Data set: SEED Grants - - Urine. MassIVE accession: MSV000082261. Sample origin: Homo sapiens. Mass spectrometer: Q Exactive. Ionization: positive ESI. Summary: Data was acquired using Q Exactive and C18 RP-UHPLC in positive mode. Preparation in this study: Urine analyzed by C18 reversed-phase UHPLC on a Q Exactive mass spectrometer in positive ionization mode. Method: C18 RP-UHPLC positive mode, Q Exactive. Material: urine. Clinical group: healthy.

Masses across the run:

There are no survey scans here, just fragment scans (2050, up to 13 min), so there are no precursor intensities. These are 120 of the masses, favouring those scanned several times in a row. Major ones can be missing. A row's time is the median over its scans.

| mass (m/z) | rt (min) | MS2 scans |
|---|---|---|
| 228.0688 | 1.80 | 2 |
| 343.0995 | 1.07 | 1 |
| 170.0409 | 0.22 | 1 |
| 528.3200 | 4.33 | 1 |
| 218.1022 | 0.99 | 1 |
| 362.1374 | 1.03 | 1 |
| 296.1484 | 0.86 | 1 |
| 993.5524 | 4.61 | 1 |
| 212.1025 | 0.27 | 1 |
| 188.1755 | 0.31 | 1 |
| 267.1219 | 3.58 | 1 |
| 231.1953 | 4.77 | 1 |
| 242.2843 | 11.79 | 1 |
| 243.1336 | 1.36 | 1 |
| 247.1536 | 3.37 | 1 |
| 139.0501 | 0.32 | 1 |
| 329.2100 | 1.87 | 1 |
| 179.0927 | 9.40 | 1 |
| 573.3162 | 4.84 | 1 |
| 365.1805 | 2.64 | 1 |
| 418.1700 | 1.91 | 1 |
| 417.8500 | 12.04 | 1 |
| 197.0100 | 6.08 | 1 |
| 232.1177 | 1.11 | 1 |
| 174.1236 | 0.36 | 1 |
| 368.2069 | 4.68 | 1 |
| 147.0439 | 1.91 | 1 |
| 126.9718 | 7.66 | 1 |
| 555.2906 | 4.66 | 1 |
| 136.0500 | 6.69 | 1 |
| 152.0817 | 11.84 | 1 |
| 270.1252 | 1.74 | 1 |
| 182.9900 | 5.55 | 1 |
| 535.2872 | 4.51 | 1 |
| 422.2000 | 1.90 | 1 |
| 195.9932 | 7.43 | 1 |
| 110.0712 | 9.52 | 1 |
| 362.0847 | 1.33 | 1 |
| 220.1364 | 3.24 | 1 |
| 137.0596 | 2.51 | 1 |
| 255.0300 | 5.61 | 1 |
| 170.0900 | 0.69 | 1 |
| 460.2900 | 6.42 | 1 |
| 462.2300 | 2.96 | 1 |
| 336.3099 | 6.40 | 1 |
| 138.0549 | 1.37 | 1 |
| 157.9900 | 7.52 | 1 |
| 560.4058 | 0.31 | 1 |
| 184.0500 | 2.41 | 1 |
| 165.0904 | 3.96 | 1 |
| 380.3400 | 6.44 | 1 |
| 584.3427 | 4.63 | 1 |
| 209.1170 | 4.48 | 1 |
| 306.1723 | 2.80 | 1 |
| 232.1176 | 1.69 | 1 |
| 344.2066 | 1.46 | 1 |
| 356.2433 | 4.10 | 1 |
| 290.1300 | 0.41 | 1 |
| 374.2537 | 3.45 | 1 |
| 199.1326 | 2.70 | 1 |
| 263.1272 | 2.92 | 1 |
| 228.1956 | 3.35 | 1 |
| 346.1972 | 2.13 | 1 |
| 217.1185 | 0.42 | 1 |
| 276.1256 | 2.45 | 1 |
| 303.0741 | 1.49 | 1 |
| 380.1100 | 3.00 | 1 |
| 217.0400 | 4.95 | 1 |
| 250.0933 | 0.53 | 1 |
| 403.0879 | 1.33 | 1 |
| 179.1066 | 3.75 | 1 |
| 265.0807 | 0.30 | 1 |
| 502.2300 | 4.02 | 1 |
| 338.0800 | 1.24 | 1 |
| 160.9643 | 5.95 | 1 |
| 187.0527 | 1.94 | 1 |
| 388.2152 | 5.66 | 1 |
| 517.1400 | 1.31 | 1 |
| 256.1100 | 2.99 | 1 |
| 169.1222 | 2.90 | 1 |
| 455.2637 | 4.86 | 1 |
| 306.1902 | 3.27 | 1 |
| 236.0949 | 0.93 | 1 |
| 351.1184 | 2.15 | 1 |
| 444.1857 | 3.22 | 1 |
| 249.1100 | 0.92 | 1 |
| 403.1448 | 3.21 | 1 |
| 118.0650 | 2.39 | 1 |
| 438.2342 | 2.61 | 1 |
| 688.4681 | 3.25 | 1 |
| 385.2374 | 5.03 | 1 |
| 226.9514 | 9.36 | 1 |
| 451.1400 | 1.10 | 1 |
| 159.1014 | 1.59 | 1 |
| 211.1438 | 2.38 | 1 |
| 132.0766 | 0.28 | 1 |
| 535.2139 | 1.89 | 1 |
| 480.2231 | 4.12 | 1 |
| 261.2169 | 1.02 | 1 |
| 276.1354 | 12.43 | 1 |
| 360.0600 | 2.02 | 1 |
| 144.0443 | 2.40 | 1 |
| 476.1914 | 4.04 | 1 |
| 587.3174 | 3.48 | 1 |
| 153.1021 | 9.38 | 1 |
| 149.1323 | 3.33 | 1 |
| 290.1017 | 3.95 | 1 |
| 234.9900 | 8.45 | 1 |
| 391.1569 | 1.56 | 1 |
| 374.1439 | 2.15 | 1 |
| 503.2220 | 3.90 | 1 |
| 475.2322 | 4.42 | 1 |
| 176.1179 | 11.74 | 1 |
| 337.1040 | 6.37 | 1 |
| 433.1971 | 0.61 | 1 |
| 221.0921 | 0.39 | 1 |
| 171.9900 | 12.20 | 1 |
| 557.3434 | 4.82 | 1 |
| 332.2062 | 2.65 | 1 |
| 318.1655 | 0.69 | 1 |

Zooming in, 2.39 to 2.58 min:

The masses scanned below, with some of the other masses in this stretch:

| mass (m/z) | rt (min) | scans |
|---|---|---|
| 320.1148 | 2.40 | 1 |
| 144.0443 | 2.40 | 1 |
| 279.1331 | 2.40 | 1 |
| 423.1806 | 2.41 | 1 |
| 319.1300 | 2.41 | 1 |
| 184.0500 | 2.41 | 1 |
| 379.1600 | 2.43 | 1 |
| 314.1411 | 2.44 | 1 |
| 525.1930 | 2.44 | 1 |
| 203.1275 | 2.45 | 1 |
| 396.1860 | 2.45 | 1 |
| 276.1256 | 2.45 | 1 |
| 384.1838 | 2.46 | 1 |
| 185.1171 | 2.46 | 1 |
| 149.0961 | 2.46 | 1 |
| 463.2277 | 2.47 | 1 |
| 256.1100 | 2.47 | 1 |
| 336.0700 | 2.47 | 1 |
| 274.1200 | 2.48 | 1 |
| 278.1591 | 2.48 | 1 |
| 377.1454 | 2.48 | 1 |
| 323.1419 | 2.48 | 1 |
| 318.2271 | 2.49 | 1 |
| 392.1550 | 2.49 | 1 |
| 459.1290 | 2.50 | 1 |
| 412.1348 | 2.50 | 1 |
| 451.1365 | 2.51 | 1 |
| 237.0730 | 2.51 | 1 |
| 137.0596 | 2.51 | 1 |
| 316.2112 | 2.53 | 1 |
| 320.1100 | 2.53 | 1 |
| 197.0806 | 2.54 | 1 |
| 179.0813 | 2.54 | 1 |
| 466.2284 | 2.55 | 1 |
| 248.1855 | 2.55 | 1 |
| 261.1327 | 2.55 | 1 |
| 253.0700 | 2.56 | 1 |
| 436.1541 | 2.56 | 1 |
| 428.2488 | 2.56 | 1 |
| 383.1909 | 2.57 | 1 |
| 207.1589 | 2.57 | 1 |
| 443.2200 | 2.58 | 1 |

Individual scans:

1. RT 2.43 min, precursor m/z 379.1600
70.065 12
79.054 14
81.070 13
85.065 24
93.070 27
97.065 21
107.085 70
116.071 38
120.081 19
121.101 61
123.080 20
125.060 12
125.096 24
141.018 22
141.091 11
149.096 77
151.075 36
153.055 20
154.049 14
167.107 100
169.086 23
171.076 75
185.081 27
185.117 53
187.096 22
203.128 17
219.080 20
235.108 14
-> Candidate ion formulas, none certain: C17H23N4O6+, score 0.11. Neutral losses: C6H8O6 to 203.128. Low-mass fragments fit 171.076 C7H11N2O3+, 149.096 C10H13O+, 121.101 C9H13+, 116.071 C5H10NO2+, 107.085 C8H11+.

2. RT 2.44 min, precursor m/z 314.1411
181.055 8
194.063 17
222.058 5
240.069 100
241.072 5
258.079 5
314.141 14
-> Peaks explained: 240.069 C11H14NO3S+, 194.063 C10H12NOS+. Likely formula C15H23NO4S ([M+H]+, ion C15H24NO4S+). Confidence 0.89.

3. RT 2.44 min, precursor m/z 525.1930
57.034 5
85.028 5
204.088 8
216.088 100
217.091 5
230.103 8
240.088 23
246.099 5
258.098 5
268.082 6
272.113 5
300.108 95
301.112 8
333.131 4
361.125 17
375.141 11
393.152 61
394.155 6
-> Peaks explained: 240.088 C12H10N5O+, 216.088 C10H10N5O+. Tentatively COC(=O)NC(C(=O)OC)C(O)Cc1c(C)nc2n(C)c3c(ncn3C3OC(CO)C(O)C3O)c(=O)n12 (C21H28N6O10, [M+H]+). Confidence 0.59. Likely class: Purine nucleosides.
Ranked candidates for C21H28N6O10 [M+H]+:
0.59 COC(=O)NC(C(=O)OC)C(O)Cc1c(C)nc2n(C)c3c(ncn3C3OC(CO)C(O)C3O)c(=O)n12
0.41 something else

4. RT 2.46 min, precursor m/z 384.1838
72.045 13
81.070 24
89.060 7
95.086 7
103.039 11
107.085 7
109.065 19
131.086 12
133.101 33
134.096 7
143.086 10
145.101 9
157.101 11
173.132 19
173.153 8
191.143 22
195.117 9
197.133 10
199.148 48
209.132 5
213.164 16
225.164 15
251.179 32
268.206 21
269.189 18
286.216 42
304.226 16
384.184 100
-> Peaks explained: 286.216 C19H28NO+, 199.148 C15H19+. Ion formula probably C19H30NO5S+. Confidence 0.67.
Ranked candidates for C19H29NO5S [M+H]+:
0.26 CC12CCC3C(C(O)C=C4CC(OS(N)(=O)=O)CCC43C)C1CCC2=O
0.74 something else

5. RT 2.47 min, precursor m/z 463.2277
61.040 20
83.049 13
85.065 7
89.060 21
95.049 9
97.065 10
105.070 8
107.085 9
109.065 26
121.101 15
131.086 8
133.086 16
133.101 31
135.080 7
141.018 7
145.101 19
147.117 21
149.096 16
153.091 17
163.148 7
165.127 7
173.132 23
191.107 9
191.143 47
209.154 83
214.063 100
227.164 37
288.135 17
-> Ion formula probably C20H35N2O10+. This ion alone may not settle the call. Confidence 0.60.

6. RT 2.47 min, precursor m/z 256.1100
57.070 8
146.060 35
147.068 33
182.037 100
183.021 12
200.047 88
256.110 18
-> Assigned ions: 200.047 C9H11ClNO2+, 182.037 C9H9ClNO+. Ion formula probably C13H19ClNO2+. Confidence 0.68. Likely class: Organooxygen compounds.
Ranked candidates:
0.13 CC(C)(C)NCC(O)c1cc(Cl)c(O)c(CO)c1 as [M+H-H2O]+
0.12 CC(NC(C)(C)C)C(=O)c1ccc(O)c(Cl)c1 as [M+H]+
0.03 CC(NC(C)(C)C)C(=O)c1cc(O)cc(Cl)c1 as [M+H]+
0.72 something else

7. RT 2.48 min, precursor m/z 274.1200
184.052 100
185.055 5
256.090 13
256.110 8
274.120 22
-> Fragments: 256.110 C13H19ClNO2+, 184.052 C9H11ClNO+. Likely formula C13H20ClNO3 ([M+H]+, ion C13H21ClNO3+). Confidence 0.95. Likely class: Benzene and substituted derivatives.

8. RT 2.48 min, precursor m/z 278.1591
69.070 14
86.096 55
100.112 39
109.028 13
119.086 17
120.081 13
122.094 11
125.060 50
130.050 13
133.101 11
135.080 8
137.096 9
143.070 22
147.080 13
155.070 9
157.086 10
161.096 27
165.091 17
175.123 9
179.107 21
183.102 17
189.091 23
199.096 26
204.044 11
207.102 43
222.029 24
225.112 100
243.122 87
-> Assigned ions: 243.122 C12H19O5+, 225.112 C12H17O4+, 207.102 C12H15O3+, 199.096 C10H15O4+, 161.096 C11H13O+, 125.060 C7H9O2+. Ion formula C12H24NO6+; adduct and structure open. Confidence 0.99.

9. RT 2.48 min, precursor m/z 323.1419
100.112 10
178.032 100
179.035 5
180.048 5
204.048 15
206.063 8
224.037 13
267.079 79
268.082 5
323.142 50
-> Assigned ions: 267.079 C12H15N2O3S+, 224.037 C10H10NO3S+, 204.048 C11H10NOS+, 178.032 C9H8NOS+. Likely formula C16H22N2O3S ([M+H]+, ion C16H23N2O3S+). Confidence 0.79.

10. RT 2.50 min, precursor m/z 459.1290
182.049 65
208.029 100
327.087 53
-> Fragment formulas: 208.029 C7H6N5OS+, 182.049 C6H8N5S+. Likely CSc1nc(NC(=O)NC(C(=O)O)C(C)O)c2ncn(C3OC(CO)C(O)C3O)c2n1 (C16H22N6O8S, [M+H]+). Confidence 0.74.
Ranked candidates for C16H22N6O8S [M+H]+:
0.74 CSc1nc(NC(=O)NC(C(=O)O)C(C)O)c2ncn(C3OC(CO)C(O)C3O)c2n1
0.26 something else

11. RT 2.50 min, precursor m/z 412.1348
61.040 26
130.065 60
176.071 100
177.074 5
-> Fragments: 176.071 C10H10NO2+, 130.065 C9H8N+. Ion C17H22N3O9+; neutral C17H21N3O9, RDBE 9; structure open.

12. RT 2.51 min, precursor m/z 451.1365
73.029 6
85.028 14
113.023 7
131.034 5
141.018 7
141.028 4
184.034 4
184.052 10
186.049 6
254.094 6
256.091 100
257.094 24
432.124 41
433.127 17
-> Low-mass fragments fit 113.023 C5H5O3+, 85.028 C4H5O2+, 73.029 C3H5O2+.

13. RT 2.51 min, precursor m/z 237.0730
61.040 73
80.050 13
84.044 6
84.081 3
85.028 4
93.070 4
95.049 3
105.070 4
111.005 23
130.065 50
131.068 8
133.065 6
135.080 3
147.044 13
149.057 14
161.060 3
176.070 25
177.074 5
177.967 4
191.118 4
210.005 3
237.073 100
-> Assigned ions: 149.057 C7H10NaO2+, 147.044 C9H7O2+, 133.065 C9H9O+, 111.005 C3H4NaO3+, 105.070 C8H9+, 85.028 C4H5O2+. Ion formula probably C10H14NaO5+.

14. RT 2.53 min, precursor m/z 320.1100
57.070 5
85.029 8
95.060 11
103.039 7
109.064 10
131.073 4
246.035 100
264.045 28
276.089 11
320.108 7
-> Low-mass fragments fit 103.039 C4H7O3+, 95.060 C5H7N2+, 85.029 C4H5O2+.

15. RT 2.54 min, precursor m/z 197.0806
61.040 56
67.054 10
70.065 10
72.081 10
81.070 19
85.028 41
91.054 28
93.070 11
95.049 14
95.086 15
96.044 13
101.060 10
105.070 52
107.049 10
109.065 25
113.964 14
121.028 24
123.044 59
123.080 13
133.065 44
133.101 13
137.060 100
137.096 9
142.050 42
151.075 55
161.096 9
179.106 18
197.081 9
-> Neutral losses: CH2O2 to 151.075, C2H4O2 to 137.060, CH2O2 + H2O to 133.065, C2H2O3 to 123.080. Low-mass fragments fit 142.050 C6H8NO3+, 123.044 C7H7O2+, 105.070 C8H9+, 91.054 C7H7+, 85.028 C4H5O2+. Commonly read as 91.054 (benzyl or tropylium), though other structures fit.

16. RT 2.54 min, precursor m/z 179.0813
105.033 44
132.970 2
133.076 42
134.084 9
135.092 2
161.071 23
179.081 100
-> Peaks explained: 161.071 C9H9N2O+, 133.076 C8H9N2+, 105.033 C7H5O+. Ion formula C9H11N2O2+; adduct and structure open. Confidence 1.00.

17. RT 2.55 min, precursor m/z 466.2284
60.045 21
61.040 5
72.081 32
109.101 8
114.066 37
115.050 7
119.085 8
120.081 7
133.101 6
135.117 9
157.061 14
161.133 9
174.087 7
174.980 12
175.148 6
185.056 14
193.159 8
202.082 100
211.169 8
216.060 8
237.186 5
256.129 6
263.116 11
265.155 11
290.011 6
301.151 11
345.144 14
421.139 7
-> Fragment formulas: 202.082 C7H12N3O4+, 114.066 C4H8N3O+, 72.081 C4H10N+. Likely formula C21H31N5O7 ([M+H]+, ion C21H32N5O7+). Confidence 0.94.
Ranked candidates for C21H31N5O7 [M+H]+:
0.22 CC(C)C(NC(=O)C(CC(N)=O)NC(=O)C(N)CO)C(=O)NC(Cc1ccccc1)C(=O)O (in silico)
0.78 something else

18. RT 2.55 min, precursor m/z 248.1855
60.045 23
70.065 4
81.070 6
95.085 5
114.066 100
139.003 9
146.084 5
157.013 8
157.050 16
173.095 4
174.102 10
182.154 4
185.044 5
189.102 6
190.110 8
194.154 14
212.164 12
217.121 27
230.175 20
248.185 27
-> Ion formula C12H26NO4+; adduct and structure open. This scan alone may not settle the call.

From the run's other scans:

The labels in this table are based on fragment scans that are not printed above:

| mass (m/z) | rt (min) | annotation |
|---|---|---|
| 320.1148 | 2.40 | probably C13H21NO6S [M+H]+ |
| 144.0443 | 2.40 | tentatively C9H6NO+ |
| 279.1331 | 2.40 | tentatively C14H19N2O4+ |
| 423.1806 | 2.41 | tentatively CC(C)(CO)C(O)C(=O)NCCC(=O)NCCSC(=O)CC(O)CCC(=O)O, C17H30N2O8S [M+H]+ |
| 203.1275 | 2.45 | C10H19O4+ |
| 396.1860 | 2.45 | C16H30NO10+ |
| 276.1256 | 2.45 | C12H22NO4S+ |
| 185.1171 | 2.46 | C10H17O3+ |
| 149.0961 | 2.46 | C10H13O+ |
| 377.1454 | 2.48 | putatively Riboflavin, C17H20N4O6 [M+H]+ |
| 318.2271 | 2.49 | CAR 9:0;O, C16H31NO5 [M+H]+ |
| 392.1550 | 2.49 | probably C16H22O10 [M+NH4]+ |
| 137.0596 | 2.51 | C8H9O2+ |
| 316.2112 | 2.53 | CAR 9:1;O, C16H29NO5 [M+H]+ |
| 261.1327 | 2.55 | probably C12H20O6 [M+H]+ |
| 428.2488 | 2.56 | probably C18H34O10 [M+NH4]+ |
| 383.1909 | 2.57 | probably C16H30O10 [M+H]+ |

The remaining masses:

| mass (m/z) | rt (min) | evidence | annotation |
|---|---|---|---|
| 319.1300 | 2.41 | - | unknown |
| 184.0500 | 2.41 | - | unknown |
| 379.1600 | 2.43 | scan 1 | unknown |
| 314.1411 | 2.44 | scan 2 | probably C15H23NO4S [M+H]+ |
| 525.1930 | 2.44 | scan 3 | tentatively COC(=O)NC(C(=O)OC)C(O)Cc1c(C)nc2n(C)c3c(ncn3C3OC(CO)C(O)C3O)c(=O)n12, C21H28N6O10 [M+H]+ |
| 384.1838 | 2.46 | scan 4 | tentatively C19H30NO5S+ |
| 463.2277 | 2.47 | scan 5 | tentatively C20H35N2O10+ |
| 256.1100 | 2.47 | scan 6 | tentatively C13H19ClNO2+ |
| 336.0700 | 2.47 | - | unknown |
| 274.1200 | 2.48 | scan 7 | probably C13H20ClNO3 [M+H]+ |
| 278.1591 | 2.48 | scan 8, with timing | probably [M+NH4]+ of the molecule that gives 261.1327 (C12H20O6) |
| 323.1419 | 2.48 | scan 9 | probably C16H22N2O3S [M+H]+ |
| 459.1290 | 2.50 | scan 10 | likely CSc1nc(NC(=O)NC(C(=O)O)C(C)O)c2ncn(C3OC(CO)C(O)C3O)c2n1, C16H22N6O8S [M+H]+ |
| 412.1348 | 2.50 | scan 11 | C17H22N3O9+ |
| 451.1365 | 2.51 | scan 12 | unknown |
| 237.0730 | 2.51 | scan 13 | tentatively C10H14NaO5+ |
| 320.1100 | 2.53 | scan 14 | unknown |
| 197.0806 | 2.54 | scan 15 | unknown |
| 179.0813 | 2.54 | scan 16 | C9H11N2O2+ |
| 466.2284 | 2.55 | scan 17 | probably C21H31N5O7 [M+H]+ |
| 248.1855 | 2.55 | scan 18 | probably C12H26NO4+ |
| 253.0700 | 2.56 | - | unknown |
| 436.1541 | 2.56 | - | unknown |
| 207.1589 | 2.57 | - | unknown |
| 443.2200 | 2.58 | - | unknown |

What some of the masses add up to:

- At 2.55 min, 2 masses probably come from one molecule, C12H20O6: 261.1327 [M+H]+ and 278.1591 [M+NH4]+.